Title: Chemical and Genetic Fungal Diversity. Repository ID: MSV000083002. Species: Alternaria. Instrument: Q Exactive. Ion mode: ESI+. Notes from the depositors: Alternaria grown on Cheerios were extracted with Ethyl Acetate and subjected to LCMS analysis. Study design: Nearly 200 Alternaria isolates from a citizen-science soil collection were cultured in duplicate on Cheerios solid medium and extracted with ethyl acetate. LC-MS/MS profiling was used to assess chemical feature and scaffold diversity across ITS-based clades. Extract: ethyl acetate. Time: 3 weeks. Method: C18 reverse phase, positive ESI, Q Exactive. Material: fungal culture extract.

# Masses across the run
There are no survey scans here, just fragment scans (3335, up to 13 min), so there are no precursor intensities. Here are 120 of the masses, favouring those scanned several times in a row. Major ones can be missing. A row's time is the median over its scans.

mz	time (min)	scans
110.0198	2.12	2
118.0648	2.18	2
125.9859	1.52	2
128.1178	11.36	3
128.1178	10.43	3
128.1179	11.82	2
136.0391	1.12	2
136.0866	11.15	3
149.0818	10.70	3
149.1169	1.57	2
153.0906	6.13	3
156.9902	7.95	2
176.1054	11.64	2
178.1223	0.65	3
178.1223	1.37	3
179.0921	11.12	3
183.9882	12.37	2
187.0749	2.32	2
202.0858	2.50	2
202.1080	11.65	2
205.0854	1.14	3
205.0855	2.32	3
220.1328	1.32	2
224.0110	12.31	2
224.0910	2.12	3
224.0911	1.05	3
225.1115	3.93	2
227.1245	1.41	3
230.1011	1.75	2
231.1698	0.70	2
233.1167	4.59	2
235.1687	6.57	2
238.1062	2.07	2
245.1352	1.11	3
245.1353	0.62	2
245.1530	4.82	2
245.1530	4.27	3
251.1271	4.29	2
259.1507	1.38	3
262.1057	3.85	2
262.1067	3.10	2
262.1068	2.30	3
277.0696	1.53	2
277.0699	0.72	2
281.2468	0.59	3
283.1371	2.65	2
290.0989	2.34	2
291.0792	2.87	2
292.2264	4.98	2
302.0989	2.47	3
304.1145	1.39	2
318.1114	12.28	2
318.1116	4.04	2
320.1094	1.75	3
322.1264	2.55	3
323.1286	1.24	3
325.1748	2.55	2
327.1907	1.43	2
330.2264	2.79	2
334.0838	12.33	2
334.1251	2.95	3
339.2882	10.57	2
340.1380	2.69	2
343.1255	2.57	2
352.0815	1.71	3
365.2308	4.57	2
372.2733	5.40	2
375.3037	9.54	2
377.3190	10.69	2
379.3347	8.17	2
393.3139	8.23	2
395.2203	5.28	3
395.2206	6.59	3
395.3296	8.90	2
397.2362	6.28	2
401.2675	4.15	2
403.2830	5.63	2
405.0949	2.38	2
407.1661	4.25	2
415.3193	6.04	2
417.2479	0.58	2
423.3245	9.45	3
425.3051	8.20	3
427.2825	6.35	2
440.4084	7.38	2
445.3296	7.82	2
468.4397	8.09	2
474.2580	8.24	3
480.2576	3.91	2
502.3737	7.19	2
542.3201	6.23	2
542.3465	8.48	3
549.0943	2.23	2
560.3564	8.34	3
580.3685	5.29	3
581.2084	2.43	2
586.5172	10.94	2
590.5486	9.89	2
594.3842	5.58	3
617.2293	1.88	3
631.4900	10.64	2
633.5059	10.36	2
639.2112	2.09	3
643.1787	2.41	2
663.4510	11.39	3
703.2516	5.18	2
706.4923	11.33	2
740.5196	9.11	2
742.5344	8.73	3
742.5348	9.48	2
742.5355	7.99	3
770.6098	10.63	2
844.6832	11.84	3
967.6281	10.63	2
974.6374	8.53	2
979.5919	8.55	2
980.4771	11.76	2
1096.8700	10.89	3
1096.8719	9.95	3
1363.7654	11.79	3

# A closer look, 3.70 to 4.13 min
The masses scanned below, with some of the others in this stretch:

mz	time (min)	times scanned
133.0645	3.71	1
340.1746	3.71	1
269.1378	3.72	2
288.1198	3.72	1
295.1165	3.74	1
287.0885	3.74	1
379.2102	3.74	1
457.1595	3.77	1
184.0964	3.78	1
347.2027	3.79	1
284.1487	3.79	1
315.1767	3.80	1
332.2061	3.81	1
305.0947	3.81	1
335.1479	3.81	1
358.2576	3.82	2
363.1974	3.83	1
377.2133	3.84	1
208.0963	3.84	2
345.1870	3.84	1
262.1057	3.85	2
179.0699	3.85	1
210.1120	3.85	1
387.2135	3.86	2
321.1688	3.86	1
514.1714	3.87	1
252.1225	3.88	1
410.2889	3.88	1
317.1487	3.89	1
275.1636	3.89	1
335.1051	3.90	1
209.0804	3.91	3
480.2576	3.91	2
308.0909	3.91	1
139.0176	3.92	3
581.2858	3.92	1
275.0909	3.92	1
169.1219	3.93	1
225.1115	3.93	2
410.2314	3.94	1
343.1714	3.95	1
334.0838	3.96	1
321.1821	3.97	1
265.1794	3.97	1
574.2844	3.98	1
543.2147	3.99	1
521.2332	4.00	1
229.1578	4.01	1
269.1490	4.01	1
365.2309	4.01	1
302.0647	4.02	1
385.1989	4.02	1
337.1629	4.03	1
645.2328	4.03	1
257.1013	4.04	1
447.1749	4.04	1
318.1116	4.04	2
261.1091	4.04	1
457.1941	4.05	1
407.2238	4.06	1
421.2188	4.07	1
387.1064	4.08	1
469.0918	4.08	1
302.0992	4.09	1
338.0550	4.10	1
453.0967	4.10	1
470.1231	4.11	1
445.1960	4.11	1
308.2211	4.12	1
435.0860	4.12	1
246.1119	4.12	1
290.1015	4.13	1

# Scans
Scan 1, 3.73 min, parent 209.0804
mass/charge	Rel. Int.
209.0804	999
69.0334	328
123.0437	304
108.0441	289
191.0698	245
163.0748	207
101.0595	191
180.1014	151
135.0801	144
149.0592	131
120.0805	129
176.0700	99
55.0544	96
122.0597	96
Mass differences fit H2O to 191.0698, CH2O2 to 163.0748, C2H4O2 to 149.0592, C2H2O3 to 135.0801. Fragments with one fitting formula: 135.0801 C9H11O+, 123.0437 C7H7O2+, 101.0595 C5H9O2+, 69.0334 C4H5O+, 55.0544 C4H7+.

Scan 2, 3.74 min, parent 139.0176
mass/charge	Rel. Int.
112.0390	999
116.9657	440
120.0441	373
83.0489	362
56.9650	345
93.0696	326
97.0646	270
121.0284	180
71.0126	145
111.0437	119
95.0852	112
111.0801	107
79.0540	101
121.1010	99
Not annotated.

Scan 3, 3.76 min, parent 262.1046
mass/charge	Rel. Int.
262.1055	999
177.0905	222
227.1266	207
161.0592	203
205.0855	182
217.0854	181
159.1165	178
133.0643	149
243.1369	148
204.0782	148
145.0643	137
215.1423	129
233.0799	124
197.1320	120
Ion C12H17NNaO4+, likely [M+Na]+ of C12H17NO4; structure open. A better scan would help confirm this. Estimated probability 0.73.
Possible structures for C12H17NO4 [M+Na]+ (probability): Dihydroisoflavipucine, Cc1cc2c(c(=O)[nH]1)OC(C(O)CC(C)C)O2 14%; none of these 86%
Annotated peaks: 262.1055 C12H17NNaO4+ precursor; 205.0855 C12H13O3+; 204.0782 C12H12O3+•; 177.0905 C11H13O2+ (CH4NNaO2 lost); 161.0592 C10H9O2+; 145.0643 C10H9O+; 133.0643 C9H9O+ (C3H8NNaO3 lost)

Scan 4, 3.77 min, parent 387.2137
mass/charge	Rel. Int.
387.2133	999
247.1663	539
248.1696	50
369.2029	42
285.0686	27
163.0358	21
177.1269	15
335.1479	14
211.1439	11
Ion C21H32NaO5+, likely [M+Na]+ of C21H32O5; structure open. Estimated probability 0.96.
Possible structures for C21H32O5 [M+Na]+ (probability): Talarolutin B, CC1CC(=O)C2=C(O1)OC1(C)CCC3C(C)(C)C(O)CC(O)C3(C)C1C2 21%; Tricycloalternarene 6a, CC(CCC(O)C(C)(C)O)C1=CCC2(C)OC3=C(CC12)C(=O)CCC3O 11%; Tricycloalternarene E, CC(CO)CCCC(C)C1=CCC2(C)OC3=C(CC12O)C(=O)C(O)CC3 11%; Tricycloalternarene 6b, CC(CCC(O)C(C)(C)O)C1=CCC2(C)OC3=C(CC12)C(=O)C(O)CC3 8%; none of these 49%
Annotated peaks: 387.2133 C21H32NaO5+ precursor; 369.2029 C21H30NaO4+ (H2O lost); 247.1663 C14H24NaO2+ (C7H8O3 lost)

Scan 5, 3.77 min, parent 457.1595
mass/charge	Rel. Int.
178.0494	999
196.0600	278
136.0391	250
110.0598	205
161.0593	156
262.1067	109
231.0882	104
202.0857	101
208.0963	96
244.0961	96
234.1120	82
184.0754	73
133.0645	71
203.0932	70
Likely calcium adduct ion: CaC17H29N4O8+. Estimated probability 0.53.

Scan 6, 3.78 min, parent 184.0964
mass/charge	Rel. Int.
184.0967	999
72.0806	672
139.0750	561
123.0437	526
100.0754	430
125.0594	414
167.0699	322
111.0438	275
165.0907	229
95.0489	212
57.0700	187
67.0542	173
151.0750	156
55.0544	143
Composition C9H14NO3+; not identified further. Estimated probability 1.00.
Annotated peaks: 184.0967 C9H14NO3+ precursor; 167.0699 C9H11O3+ (NH3 lost); 139.0750 C8H11O2+ (CH3NO lost); 125.0594 C7H9O2+ (C2H5NO lost); 123.0437 C7H7O2+ (C2H7NO lost); 111.0438 C6H7O2+ (C3H7NO lost); 100.0754 C5H10NO+ (C4H4O2 lost); 95.0489 C6H7O+ (C3H7NO2 lost); 72.0806 C4H10N+ (C5H4O3 lost); 67.0542 C5H7+ (C4H7NO3 lost); 57.0700 C4H9+ (C5H5NO3 lost); 55.0544 C4H7+ (C5H7NO3 lost)

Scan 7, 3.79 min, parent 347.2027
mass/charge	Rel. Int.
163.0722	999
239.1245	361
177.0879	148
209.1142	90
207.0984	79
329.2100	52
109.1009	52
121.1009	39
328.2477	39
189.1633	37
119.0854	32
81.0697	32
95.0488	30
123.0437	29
[M+H]+ of C13H26N6O5; best candidate, uncertain: COCNc1nc(N(COC)COC)nc(N(COC)COC)n1. Estimated probability 0.66.
Possible structures for C13H26N6O5 [M+H]+ (probability): COCNc1nc(N(COC)COC)nc(N(COC)COC)n1 66%; none of these 34%
Annotated peaks: 177.0879 C7H9N6+; 163.0722 C6H7N6+; 109.1009 C8H13+

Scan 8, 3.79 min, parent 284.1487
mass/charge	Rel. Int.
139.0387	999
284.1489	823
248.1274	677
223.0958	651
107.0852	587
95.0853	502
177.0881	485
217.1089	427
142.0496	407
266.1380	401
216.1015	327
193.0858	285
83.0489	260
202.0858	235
Ion C14H22NO5+, likely [M+H]+ of C14H21NO5; structure open. Estimated probability 0.94.
Annotated peaks: 284.1489 C14H22NO5+ precursor; 266.1380 C14H20NO4+ (H2O lost); 248.1274 C14H18NO3+ (2 H2O lost); 223.0958 C12H15O4+ (C2H7NO lost); 217.1089 C13H15NO2+•; 216.1015 C13H14NO2+; 202.0858 C12H12NO2+; 193.0858 C11H13O3+ (C3H9NO2 lost); 142.0496 C6H8NO3+ (C8H14O2 lost); 139.0387 C7H7O3+ (C7H15NO2 lost); 107.0852 C8H11+ (C6H11NO5 lost); 95.0853 C7H11+ (C7H11NO5 lost); 83.0489 C5H7O+

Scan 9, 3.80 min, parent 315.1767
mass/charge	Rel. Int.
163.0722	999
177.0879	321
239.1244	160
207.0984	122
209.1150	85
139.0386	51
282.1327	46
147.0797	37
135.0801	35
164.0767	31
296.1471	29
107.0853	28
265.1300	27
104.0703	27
Best ion formula, uncertain: C12H23N6O4+. Another ion of the same compound would help confirm this. Estimated probability 0.85.
Annotated peaks: 239.1244 C9H15N6O2+ (C3H8O2 lost); 163.0722 C6H7N6+; 139.0386 C7H7O3+ (C5H16N6O lost)

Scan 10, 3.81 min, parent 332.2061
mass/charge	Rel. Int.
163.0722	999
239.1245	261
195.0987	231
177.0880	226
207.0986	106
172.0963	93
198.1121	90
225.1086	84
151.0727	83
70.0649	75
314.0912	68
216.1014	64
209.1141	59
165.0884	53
Best ion formula, uncertain: C16H30NO6+. A better scan would help confirm this. Much of the strong signal is not assigned to this ion.

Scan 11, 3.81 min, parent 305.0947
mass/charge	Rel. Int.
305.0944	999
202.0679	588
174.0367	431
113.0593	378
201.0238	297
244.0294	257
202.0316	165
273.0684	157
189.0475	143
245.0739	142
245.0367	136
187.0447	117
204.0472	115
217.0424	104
Ion C15H17N2O3S+, likely [M+H]+ of C15H16N2O3S; structure open. Estimated probability 0.76.
Annotated peaks: 305.0944 C15H17N2O3S+ precursor; 273.0684 C14H13N2O2S+ (CH4O lost); 245.0739 C13H13N2OS+ (C2H4O2 lost); 245.0367 C12H9N2O2S+ (C3H8O lost); 244.0294 C12H8N2O2S+•; 217.0424 C11H9N2OS+ (C4H8O2 lost); 204.0472 C11H10NOS+ (C4H7NO2 lost); 202.0679 C12H12NS+ (C3H5NO3 lost); 202.0316 C11H8NOS+ (C4H9NO2 lost); 201.0238 C11H7NOS+•; 189.0475 C10H9N2S+ (C5H8O3 lost); 187.0447 C11H9NS+•; 174.0367 C10H8NS+ (C5H9NO3 lost); 113.0593 C6H9O2+ (C9H8N2OS lost)

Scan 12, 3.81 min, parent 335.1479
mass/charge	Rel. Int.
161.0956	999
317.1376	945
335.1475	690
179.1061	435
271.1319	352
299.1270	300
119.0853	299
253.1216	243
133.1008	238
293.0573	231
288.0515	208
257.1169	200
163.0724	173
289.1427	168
Composition C18H23O6+; not identified further. Estimated probability 0.99.
Annotated peaks: 335.1475 C18H23O6+ precursor; 317.1376 C18H21O5+ (H2O lost); 299.1270 C18H19O4+ (2 H2O lost); 289.1427 C17H21O4+ (CH2O2 lost); 271.1319 C17H19O3+ (CH2O2 + H2O lost); 257.1169 C16H17O3+ (C2H6O3 lost); 253.1216 C17H17O2+; 179.1061 C11H15O2+ (C7H8O4 lost); 161.0956 C11H13O+ (C7H10O5 lost); 133.1008 C10H13+; 119.0853 C9H11+

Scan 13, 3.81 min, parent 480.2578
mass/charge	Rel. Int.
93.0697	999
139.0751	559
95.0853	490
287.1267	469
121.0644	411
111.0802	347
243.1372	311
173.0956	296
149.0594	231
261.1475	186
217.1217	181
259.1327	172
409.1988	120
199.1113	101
Best ion formula, uncertain: C25H38NO8+. Estimated probability 0.89.
Annotated peaks: 409.1988 C25H29O5+; 287.1267 C17H19O4+ (C8H19NO4 lost); 261.1475 C16H21O3+; 259.1327 C16H19O3+; 243.1372 C16H19O2+; 217.1217 C14H17O2+; 199.1113 C14H15O+; 173.0956 C12H13O+; 149.0594 C9H9O2+; 139.0751 C8H11O2+; 121.0644 C8H9O+; 111.0802 C7H11O+; 95.0853 C7H11+; 93.0697 C7H9+

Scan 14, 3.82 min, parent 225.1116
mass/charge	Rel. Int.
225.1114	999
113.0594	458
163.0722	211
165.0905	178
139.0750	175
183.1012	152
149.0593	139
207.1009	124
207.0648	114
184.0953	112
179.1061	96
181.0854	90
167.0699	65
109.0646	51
Composition C12H17O4+; not identified further. Estimated probability 1.00.
Annotated peaks: 225.1114 C12H17O4+ precursor; 207.1009 C12H15O3+ (H2O lost); 183.1012 C10H15O3+ (C2H2O lost); 181.0854 C10H13O3+ (C2H4O lost); 179.1061 C11H15O2+ (CH2O2 lost); 167.0699 C9H11O3+ (C3H6O lost); 165.0905 C10H13O2+ (C2H4O2 lost); 149.0593 C9H9O2+ (C3H8O2 lost); 139.0750 C8H11O2+ (C4H6O2 lost); 113.0594 C6H9O2+ (C6H8O2 lost); 109.0646 C7H9O+ (C5H8O3 lost)

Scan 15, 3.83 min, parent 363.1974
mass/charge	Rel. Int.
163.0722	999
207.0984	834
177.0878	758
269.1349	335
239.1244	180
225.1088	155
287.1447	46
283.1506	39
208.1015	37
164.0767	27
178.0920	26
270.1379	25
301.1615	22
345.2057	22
Ion C13H27N6O6+, likely [M+H]+ of C13H26N6O6; structure open. Estimated probability 0.94.
Possible structures for C13H26N6O6 [M+H]+ (probability): COCN(CO)c1nc(N(CO)COC)nc(N(COC)COC)n1 46%; COCN(COC)c1nc(N(CO)CO)nc(N(COC)COC)n1 23%; none of these 31%
Annotated peaks: 287.1447 C10H19N6O4+ (C3H8O2 lost); 269.1349 C10H17N6O3+; 177.0878 C7H9N6+; 163.0722 C6H7N6+

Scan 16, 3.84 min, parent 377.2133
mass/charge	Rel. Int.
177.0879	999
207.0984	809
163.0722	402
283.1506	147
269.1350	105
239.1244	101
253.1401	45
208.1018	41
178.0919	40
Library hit: COCN(CO)c1nc(N(COC)COC)nc(N(COC)COC)n1; C14H28N6O6; [M+H]+. Isomers are not excluded.
Annotated peaks: 283.1506 C11H19N6O3+; 207.0984 C8H11N6O+; 177.0879 C7H9N6+; 163.0722 C6H7N6+

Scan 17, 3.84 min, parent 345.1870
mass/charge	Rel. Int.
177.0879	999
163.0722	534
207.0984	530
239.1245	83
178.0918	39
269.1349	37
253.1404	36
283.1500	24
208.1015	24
Comes out with scan 15, and together they fit one molecule, C13H26N6O6, as [M+H]+ there and [M+H-H2O]+ here. Without that clue: Best ion formula, uncertain: C15H30NaO7+. Another ion of the same compound would help confirm this. Estimated probability 0.62.
Annotated peaks: 239.1245 C11H20NaO4+ (C4H10O3 lost)

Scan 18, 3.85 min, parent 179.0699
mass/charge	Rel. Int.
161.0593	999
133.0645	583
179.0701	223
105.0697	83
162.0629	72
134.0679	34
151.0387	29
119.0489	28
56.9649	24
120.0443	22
Composition C10H11O3+; not identified further. Estimated probability 1.00. Likely class: Cinnamic acids and derivatives.
Annotated peaks: 179.0701 C10H11O3+ precursor; 161.0593 C10H9O2+ (H2O lost); 133.0645 C9H9O+ (CH2O2 lost); 105.0697 C8H9+ (C2H2O3 lost)

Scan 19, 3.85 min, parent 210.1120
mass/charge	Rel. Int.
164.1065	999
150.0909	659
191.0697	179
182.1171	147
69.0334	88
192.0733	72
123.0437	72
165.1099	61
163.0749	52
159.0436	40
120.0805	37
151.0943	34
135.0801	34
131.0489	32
Composition C11H16NO3+; not identified further. Estimated probability 1.00.
Annotated peaks: 182.1171 C10H16NO2+ (CO lost); 164.1065 C10H14NO+ (CH2O2 lost); 163.0749 C10H11O2+ (CH5NO lost); 150.0909 C9H12NO+ (C2H4O2 lost); 123.0437 C7H7O2+ (C4H9NO lost); 69.0334 C4H5O+ (C7H11NO2 lost)

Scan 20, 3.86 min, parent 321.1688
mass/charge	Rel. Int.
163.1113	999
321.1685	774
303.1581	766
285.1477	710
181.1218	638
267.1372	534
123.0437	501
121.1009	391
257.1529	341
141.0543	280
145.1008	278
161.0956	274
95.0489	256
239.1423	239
Ion C18H25O5+, likely [M+H]+ of C18H24O5; structure open. Estimated probability 0.97.
Possible structures for C18H24O5 [M+H]+ (probability): CC12CCC3C(CCC4(O)C(O)C(=O)C=CC34O)C1CCC2=O 4%; Tricycloalternarene L, CC(CCC(=O)O)C1=CCC2(C)OC3=C(CC12)C(=O)CCC3O 3%; Tricycloalternarene a, CC(CCC(=O)O)C1=CCC2(C)OC3=C(CC12)C(=O)C(O)CC3 3%; none of these 90%
Annotated peaks: 321.1685 C18H25O5+ precursor; 303.1581 C18H23O4+ (H2O lost); 285.1477 C18H21O3+ (2 H2O lost); 267.1372 C18H19O2+ (3 H2O lost); 257.1529 C17H21O2+ (CH2O2 + H2O lost); 239.1423 C17H19O+; 181.1218 C11H17O2+ (C7H8O3 lost); 163.1113 C11H15O+ (C7H10O4 lost); 161.0956 C11H13O+ (C7H12O4 lost); 145.1008 C11H13+ (C7H12O5 lost); 141.0543 C7H9O3+ (C11H16O2 lost); 123.0437 C7H7O2+ (C11H18O3 lost); 121.1009 C9H13+; 95.0489 C6H7O+

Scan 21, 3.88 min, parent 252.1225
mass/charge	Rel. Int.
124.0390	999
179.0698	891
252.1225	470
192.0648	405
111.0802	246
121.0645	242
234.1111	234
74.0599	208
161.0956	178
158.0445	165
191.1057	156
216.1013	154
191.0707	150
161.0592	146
Ion C13H18NO4+, likely [M+H]+ of C13H17NO4; structure open. Estimated probability 0.77.
Annotated peaks: 252.1225 C13H18NO4+ precursor; 234.1111 C13H16NO3+ (H2O lost); 216.1013 C13H14NO2+ (2 H2O lost); 192.0648 C10H10NO3+ (C3H8O lost); 191.1057 C12H15O2+ (CH3NO2 lost); 191.0707 C11H11O3+ (C2H7NO lost); 179.0698 C10H11O3+ (C3H7NO lost); 161.0956 C11H13O+ (C2H5NO3 lost); 161.0592 C10H9O2+ (C3H9NO2 lost); 158.0445 C6H8NO4+ (C7H10 lost); 124.0390 C6H6NO2+ (C7H12O2 lost); 121.0645 C8H9O+ (C5H9NO3 lost); 111.0802 C7H11O+ (C6H7NO3 lost); 74.0599 C3H8NO+ (C10H10O3 lost)

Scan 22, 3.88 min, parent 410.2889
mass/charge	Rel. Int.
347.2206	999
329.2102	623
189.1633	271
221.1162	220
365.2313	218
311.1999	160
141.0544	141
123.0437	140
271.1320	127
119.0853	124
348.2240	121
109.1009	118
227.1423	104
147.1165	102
Ion C23H40NO5+, likely [M+NH4]+ of C23H36O5; structure open. Estimated probability 0.95. Likely class: Prenol lipids.
Annotated peaks: 365.2313 C21H33O5+ (C2H7N lost); 347.2206 C21H31O4+; 329.2102 C21H29O3+; 311.1999 C21H27O2+; 221.1162 C13H17O3+ (C10H23NO2 lost); 189.1633 C14H21+; 147.1165 C11H15+; 141.0544 C7H9O3+; 123.0437 C7H7O2+; 119.0853 C9H11+; 109.1009 C8H13+

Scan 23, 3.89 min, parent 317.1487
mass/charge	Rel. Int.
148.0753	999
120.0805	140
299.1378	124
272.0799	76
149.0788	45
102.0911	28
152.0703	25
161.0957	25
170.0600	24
Best ion formula, uncertain: C17H21N2O4+. Estimated probability 0.81.
Annotated peaks: 299.1378 C17H19N2O3+ (H2O lost); 148.0753 C9H10NO+ (C8H11NO3 lost); 120.0805 C8H10N+ (C9H11NO4 lost)

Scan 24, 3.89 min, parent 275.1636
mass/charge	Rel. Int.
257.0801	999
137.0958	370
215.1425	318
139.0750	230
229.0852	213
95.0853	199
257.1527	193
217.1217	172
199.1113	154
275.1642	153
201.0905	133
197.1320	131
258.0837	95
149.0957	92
Composition C17H23O3+; not identified further. Estimated probability 0.98.
Annotated peaks: 275.1642 C17H23O3+ precursor; 257.1527 C17H21O2+ (H2O lost); 217.1217 C14H17O2+ (C3H6O lost); 215.1425 C15H19O+ (C2H4O2 lost); 201.0905 C13H13O2+ (C4H10O lost); 199.1113 C14H15O+ (C3H8O2 lost); 197.1320 C15H17+ (C2H6O3 lost); 149.0957 C10H13O+ (C7H10O2 lost); 139.0750 C8H11O2+ (C9H12O lost); 137.0958 C9H13O+ (C8H10O2 lost); 95.0853 C7H11+ (C10H12O3 lost)

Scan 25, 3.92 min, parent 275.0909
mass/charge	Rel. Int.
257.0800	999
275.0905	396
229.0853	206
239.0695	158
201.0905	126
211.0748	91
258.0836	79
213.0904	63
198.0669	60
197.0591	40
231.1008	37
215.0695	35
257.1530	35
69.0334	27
Composition C15H15O5+; not identified further. Estimated probability 1.00. Likely class: Benzopyrans.
Annotated peaks: 275.0905 C15H15O5+ precursor; 257.0800 C15H13O4+ (H2O lost); 239.0695 C15H11O3+ (2 H2O lost); 229.0853 C14H13O3+ (CH2O2 lost); 213.0904 C14H13O2+ (CH2O3 lost); 211.0748 C14H11O2+ (CH2O2 + H2O lost); 201.0905 C13H13O2+ (C2H2O3 lost); 197.0591 C13H9O2+ (C2H6O3 lost)

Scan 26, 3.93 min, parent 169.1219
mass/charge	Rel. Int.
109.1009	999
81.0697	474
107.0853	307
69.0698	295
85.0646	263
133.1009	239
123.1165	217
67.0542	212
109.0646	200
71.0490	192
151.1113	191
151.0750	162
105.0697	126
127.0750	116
Ion C10H17O2+, likely [M+H]+ of C10H16O2; structure open. Estimated probability 0.91.
Possible structures for C10H16O2 [M+H]+ (probability): Jasmine lactone, CCC=CCC1CCCC(=O)O1 14%; UNII-X12NB2ST6R, CCC=CCCC1CCC(=O)O1 4%; none of these 82%
Annotated peaks: 151.1113 C10H15O+ (H2O lost); 133.1009 C10H13+ (2 H2O lost); 127.0750 C7H11O2+ (C3H6 lost); 123.1165 C9H15+ (CH2O2 lost); 109.1009 C8H13+ (C2H4O2 lost); 109.0646 C7H9O+ (C3H8O lost); 107.0853 C8H11+ (C2H6O2 lost); 105.0697 C8H9+; 85.0646 C5H9O+ (C5H8O lost); 81.0697 C6H9+ (C4H8O2 lost); 71.0490 C4H7O+ (C6H10O lost); 69.0698 C5H9+ (C5H8O2 lost); 67.0542 C5H7+ (C5H10O2 lost)

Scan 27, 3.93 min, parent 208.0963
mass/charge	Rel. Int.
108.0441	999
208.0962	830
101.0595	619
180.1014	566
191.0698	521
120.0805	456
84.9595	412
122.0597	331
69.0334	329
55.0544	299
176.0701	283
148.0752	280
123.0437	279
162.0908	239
Composition C11H14NO3+; not identified further. Estimated probability 0.99.
Annotated peaks: 208.0962 C11H14NO3+ precursor; 191.0698 C11H11O3+ (NH3 lost); 180.1014 C10H14NO2+ (CO lost); 176.0701 C10H10NO2+ (CH4O lost); 162.0908 C10H12NO+ (CH2O2 lost); 148.0752 C9H10NO+ (C2H4O2 lost); 123.0437 C7H7O2+ (C4H7NO lost); 122.0597 C7H8NO+ (C4H6O2 lost); 120.0805 C8H10N+ (C3H4O3 lost); 108.0441 C6H6NO+ (C5H8O2 lost); 101.0595 C5H9O2+ (C6H5NO lost); 69.0334 C4H5O+ (C7H9NO2 lost); 55.0544 C4H7+ (C7H7NO3 lost)

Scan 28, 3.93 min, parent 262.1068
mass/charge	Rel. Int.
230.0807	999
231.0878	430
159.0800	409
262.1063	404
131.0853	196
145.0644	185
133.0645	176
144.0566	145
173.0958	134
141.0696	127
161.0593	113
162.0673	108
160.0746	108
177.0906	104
Ion C14H16NO4+, likely [M+H]+ of C14H15NO4; structure open. Estimated probability 0.83.
Annotated peaks: 262.1063 C14H16NO4+ precursor; 231.0878 C13H13NO3+•; 230.0807 C13H12NO3+ (CH4O lost); 177.0906 C11H13O2+ (C3H3NO2 lost); 173.0958 C12H13O+ (C2H3NO3 lost); 162.0673 C10H10O2+•; 161.0593 C10H9O2+ (C4H7NO2 lost); 160.0746 C10H10NO+ (C4H6O3 lost); 159.0800 C11H11O+ (C3H5NO3 lost); 145.0644 C10H9O+ (C4H7NO3 lost); 144.0566 C10H8O+•; 141.0696 C11H9+ (C3H7NO4 lost); 133.0645 C9H9O+ (C5H7NO3 lost); 131.0853 C10H11+ (C4H5NO4 lost)

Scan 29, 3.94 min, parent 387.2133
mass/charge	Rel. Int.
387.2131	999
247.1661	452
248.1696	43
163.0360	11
Ion C21H32NaO5+, likely [M+Na]+ of C21H32O5; structure open. Estimated probability 0.98.
Possible structures for C21H32O5 [M+Na]+ (probability): Talarolutin B, CC1CC(=O)C2=C(O1)OC1(C)CCC3C(C)(C)C(O)CC(O)C3(C)C1C2 22%; Tricycloalternarene 6a, CC(CCC(O)C(C)(C)O)C1=CCC2(C)OC3=C(CC12)C(=O)CCC3O 11%; Tricycloalternarene E, CC(CO)CCCC(C)C1=CCC2(C)OC3=C(CC12O)C(=O)C(O)CC3 11%; Tricycloalternarene 6b, CC(CCC(O)C(C)(C)O)C1=CCC2(C)OC3=C(CC12)C(=O)C(O)CC3 8%; none of these 48%
Annotated peaks: 387.2131 C21H32NaO5+ precursor; 247.1661 C14H24NaO2+ (C7H8O3 lost)

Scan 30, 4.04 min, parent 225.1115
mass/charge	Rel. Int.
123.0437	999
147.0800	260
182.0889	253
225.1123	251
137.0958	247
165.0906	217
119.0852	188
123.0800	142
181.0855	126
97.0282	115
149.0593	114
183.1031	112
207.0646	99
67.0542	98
Ion C12H17O4+, likely [M+H]+ of C12H16O4; structure open. Estimated probability 0.95.
Annotated peaks: 225.1123 C12H17O4+ precursor; 181.0855 C10H13O3+ (C2H4O lost); 165.0906 C10H13O2+ (C2H4O2 lost); 149.0593 C9H9O2+ (C3H8O2 lost); 147.0800 C10H11O+ (C2H6O3 lost); 137.0958 C9H13O+ (C3H4O3 lost); 123.0800 C8H11O+ (C4H6O3 lost); 123.0437 C7H7O2+ (C5H10O2 lost); 119.0852 C9H11+ (C3H6O4 lost); 97.0282 C5H5O2+ (C7H12O2 lost); 67.0542 C5H7+ (C7H10O4 lost)

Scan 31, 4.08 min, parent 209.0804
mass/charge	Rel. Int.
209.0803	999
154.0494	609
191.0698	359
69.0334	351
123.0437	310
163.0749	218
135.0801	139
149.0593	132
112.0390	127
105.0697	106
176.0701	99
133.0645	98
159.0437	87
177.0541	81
Composition C11H13O4+; not identified further. Estimated probability 1.00.
Annotated peaks: 209.0803 C11H13O4+ precursor; 191.0698 C11H11O3+ (H2O lost); 177.0541 C10H9O3+ (CH4O lost); 163.0749 C10H11O2+ (CH2O2 lost); 159.0437 C10H7O2+; 149.0593 C9H9O2+ (C2H4O2 lost); 135.0801 C9H11O+ (C2H2O3 lost); 133.0645 C9H9O+ (C2H4O3 lost); 123.0437 C7H7O2+ (C4H6O2 lost); 105.0697 C8H9+ (C3H4O4 lost); 69.0334 C4H5O+ (C7H8O3 lost)

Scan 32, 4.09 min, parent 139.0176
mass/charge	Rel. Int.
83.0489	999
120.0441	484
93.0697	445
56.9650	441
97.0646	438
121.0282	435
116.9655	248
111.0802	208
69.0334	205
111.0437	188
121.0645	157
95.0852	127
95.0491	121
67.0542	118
Likely calcium adduct ion: CaC4H7N2O+. A better scan would help confirm this. Estimated probability 0.77.

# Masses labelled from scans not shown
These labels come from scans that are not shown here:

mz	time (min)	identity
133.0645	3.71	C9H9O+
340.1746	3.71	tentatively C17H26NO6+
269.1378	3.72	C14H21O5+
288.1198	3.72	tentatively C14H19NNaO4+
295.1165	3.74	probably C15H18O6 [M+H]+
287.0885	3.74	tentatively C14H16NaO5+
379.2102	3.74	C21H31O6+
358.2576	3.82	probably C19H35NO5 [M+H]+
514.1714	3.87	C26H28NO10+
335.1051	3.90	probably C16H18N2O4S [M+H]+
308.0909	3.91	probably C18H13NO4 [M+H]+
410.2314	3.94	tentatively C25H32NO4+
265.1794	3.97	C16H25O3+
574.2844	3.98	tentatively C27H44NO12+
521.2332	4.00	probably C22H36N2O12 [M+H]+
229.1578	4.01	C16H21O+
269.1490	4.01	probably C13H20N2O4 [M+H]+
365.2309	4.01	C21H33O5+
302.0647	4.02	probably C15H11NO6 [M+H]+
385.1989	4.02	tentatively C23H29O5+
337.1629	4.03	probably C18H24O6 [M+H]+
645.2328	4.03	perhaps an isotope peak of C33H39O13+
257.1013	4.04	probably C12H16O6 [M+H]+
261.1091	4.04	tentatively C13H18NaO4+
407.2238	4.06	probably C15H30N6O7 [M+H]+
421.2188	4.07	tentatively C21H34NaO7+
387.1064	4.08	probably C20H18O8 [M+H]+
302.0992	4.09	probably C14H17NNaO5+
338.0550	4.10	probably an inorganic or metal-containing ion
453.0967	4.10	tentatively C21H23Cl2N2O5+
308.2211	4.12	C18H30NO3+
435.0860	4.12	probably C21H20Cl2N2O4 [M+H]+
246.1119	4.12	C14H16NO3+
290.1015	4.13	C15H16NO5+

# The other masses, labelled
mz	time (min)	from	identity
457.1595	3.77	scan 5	probably a calcium adduct ion
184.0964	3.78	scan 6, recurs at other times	C9H14NO3+ (perhaps background, or a peak's tail)
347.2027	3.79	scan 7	tentatively COCNc1nc(N(COC)COC)nc(N(COC)COC)n1, C13H26N6O5 [M+H]+, usually a lab contaminant
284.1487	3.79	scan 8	probably C14H21NO5 [M+H]+
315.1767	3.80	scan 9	tentatively C12H23N6O4+
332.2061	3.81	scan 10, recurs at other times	tentatively C16H30NO6+ (the spectrum may be mixed) (perhaps background, or a peak's tail)
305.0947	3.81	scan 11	probably C15H16N2O3S [M+H]+
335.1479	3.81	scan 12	C18H23O6+
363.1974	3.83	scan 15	probably C13H26N6O6 [M+H]+
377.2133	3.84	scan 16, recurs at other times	putatively COCN(CO)c1nc(N(COC)COC)nc(N(COC)COC)n1, C14H28N6O6 [M+H]+, usually a lab contaminant (perhaps background, or a peak's tail)
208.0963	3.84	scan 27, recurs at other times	C11H14NO3+ (perhaps background, or a peak's tail)
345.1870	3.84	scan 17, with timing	tentatively C15H30NaO7+, though it may just be [M+H-H2O]+ of the molecule that gives 363.1974 (C13H26N6O6)
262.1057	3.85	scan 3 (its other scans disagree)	probably C12H17NO4 [M+Na]+
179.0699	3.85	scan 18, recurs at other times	C10H11O3+ (perhaps background, or a peak's tail)
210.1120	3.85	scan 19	C11H16NO3+
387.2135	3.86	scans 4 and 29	probably C21H32O5 [M+Na]+
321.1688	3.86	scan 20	probably C18H24O5 [M+H]+
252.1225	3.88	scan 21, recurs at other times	probably C13H17NO4 [M+H]+ (perhaps background, or a peak's tail)
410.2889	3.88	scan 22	probably C23H36O5 [M+NH4]+
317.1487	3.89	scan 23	tentatively C17H21N2O4+
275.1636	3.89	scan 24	C17H23O3+
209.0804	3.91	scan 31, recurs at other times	C11H13O4+ (perhaps background, or a peak's tail)
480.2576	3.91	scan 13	tentatively C25H38NO8+
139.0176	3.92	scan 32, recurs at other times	probably a calcium adduct ion (perhaps background, or a peak's tail)
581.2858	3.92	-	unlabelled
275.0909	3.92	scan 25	C15H15O5+
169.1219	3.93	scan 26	probably C10H16O2 [M+H]+
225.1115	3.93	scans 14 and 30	probably C12H16O4 [M+H]+
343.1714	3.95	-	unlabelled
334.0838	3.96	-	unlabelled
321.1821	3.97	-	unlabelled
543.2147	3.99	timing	probably [M+Na]+ of the molecule that gives 521.2332 (C22H36N2O12)
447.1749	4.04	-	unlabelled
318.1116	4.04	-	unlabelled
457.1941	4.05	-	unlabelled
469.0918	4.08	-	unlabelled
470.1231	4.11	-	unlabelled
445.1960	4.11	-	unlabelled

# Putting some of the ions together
- At 4.00 min, 2 masses probably come from one molecule, C22H36N2O12: 521.2332 [M+H]+ and 543.2147 [M+Na]+.